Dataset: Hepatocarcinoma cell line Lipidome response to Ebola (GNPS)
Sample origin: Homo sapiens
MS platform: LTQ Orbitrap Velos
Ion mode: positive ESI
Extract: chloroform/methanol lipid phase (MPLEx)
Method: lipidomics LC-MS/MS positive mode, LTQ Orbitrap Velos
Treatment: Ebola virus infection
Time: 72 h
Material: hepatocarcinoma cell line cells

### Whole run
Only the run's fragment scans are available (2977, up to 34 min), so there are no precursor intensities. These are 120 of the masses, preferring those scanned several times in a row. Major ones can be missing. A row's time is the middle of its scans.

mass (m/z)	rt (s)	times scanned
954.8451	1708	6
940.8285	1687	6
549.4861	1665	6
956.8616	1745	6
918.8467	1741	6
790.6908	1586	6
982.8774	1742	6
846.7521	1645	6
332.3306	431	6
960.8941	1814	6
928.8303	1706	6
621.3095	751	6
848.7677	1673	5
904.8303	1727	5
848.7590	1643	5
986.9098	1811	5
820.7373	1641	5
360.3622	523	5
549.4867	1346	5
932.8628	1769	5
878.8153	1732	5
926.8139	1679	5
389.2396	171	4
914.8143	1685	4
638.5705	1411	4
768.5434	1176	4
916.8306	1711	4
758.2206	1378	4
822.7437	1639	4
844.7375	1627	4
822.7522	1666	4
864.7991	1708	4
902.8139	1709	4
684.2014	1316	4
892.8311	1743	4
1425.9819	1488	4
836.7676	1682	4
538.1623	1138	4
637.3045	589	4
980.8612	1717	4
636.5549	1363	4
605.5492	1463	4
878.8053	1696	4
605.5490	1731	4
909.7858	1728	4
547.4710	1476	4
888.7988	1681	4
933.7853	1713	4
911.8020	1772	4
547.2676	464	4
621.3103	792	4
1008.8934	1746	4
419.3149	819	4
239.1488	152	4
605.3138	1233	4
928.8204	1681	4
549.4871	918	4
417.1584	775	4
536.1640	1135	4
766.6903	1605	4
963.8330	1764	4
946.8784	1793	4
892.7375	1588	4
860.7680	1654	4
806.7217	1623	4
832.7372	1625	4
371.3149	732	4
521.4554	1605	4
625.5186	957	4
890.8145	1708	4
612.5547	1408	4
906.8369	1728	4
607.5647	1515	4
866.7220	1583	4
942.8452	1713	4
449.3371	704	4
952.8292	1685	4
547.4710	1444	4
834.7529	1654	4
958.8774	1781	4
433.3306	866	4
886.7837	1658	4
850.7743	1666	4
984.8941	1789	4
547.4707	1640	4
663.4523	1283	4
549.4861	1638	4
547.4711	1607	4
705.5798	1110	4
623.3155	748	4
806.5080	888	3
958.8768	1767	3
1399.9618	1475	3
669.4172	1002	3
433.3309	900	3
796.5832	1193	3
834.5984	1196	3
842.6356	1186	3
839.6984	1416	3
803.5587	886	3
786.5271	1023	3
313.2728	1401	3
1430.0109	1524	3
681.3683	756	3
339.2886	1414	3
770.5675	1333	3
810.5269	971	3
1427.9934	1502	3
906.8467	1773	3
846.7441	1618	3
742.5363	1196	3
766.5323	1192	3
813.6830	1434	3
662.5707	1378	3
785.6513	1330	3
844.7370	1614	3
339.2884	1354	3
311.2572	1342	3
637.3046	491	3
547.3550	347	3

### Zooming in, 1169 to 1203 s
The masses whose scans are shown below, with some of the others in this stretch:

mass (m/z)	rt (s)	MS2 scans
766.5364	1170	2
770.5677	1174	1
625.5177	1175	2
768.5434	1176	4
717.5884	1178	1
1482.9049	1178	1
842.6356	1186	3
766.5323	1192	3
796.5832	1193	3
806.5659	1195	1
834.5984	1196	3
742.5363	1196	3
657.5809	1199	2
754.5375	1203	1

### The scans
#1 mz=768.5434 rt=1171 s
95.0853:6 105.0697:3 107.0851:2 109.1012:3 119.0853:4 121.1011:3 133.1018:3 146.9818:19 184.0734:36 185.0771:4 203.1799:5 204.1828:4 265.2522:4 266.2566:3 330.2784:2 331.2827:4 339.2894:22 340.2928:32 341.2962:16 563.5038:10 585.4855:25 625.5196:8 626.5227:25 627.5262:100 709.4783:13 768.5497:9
Neutral losses: C2H8NO4P to 627.5262. Ion formula probably C43H77NO8P+. The selected precursor is its M+2 isotope peak.

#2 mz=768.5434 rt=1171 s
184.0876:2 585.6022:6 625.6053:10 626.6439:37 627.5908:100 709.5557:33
Ion formula C43H77NO8P+; adduct and structure open. The selected precursor is its M+2 isotope peak.

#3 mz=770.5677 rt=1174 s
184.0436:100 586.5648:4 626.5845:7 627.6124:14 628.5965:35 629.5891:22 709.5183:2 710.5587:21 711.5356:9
Ion formula probably C43H81NO8P+.

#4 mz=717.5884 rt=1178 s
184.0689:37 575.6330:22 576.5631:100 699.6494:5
Ion formula C40H82N2O6P+; adduct and structure open.

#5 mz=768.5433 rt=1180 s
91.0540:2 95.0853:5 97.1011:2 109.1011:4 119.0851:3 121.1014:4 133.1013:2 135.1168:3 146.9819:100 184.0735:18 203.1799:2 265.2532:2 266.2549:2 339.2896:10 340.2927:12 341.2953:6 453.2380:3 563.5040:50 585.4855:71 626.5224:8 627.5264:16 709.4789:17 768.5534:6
Neutral losses: C2H8NO4P to 627.5264. Ion formula probably C43H77NO8P+. The selected precursor is its M+2 isotope peak.

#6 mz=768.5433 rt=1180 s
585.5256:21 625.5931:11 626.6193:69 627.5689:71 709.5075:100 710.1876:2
Ion formula probably C43H77NO8P+. The selected precursor is its M+2 isotope peak.

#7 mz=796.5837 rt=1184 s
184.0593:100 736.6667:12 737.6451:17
Ion formula probably C45H83NO8P+.

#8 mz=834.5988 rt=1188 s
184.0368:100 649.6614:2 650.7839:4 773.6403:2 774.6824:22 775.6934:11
Ion C48H85NO8P+, likely [M+H]+ of C48H84NO8P; structure open. Likely class: Glycerophospholipids.

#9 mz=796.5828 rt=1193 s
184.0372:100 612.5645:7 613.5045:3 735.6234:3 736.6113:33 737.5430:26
Ion formula probably C45H83NO8P+. Likely class: Glycerophospholipids.

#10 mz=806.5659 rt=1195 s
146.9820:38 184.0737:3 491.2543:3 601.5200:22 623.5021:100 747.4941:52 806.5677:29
Neutral losses: C3H9N to 747.4941. Ion formula probably C44H82NNaO8P+. A better scan would help confirm this.

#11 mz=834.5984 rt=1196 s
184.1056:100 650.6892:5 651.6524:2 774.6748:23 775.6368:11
Ion formula C48H85NO8P+; adduct and structure open. A better scan would help confirm this. Much of the strong signal is not assigned to this ion.

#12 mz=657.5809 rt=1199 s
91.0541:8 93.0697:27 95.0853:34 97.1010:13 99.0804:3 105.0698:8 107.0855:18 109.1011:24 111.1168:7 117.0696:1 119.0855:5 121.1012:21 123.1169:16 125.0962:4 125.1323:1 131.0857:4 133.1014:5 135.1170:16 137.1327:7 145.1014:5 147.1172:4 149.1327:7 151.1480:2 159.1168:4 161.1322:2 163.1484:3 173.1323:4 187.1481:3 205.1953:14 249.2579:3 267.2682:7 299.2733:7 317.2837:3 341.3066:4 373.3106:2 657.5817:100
Ion C43H77O4+, likely [M+H-H2O]+ of C43H78O5; structure open.

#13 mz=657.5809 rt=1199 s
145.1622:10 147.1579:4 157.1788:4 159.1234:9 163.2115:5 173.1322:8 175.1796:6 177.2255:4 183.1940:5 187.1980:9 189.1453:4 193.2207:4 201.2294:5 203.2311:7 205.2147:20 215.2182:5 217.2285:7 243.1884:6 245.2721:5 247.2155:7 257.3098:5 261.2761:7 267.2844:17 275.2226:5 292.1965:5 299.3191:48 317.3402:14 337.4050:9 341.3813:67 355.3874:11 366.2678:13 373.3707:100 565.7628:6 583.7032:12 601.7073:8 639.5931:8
Ion formula C43H77O4+; adduct and structure open. A better scan would help confirm this. Much of the strong signal is not assigned to this ion.

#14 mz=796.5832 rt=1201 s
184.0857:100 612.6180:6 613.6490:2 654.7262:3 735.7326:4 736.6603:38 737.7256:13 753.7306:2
Ion formula C45H83NO8P+; adduct and structure open. A better scan would help confirm this.

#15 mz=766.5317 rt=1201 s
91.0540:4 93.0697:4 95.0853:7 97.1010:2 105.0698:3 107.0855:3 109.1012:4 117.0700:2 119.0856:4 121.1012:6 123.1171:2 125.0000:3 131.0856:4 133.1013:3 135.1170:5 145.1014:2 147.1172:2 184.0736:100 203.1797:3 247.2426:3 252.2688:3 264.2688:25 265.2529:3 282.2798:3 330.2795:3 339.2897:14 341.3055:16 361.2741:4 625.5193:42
Fragments with one fitting formula: 121.1012 C9H13+, 95.0853 C7H11+.

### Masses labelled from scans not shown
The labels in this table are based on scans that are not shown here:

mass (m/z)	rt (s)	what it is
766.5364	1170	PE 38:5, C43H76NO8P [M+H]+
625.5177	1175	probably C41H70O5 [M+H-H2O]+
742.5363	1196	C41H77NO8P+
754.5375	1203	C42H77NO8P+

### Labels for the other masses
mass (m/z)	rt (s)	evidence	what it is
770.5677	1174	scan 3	tentatively C43H81NO8P+
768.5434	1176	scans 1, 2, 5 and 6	perhaps an isotope peak of C43H77NO8P+
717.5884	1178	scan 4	C40H82N2O6P+
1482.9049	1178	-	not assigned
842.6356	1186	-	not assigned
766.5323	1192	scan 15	not assigned
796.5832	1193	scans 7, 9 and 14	tentatively C45H83NO8P+
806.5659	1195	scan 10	tentatively C44H82NNaO8P+
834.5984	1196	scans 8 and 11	probably C48H84NO8P [M+H]+
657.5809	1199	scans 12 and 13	probably C43H78O5 [M+H-H2O]+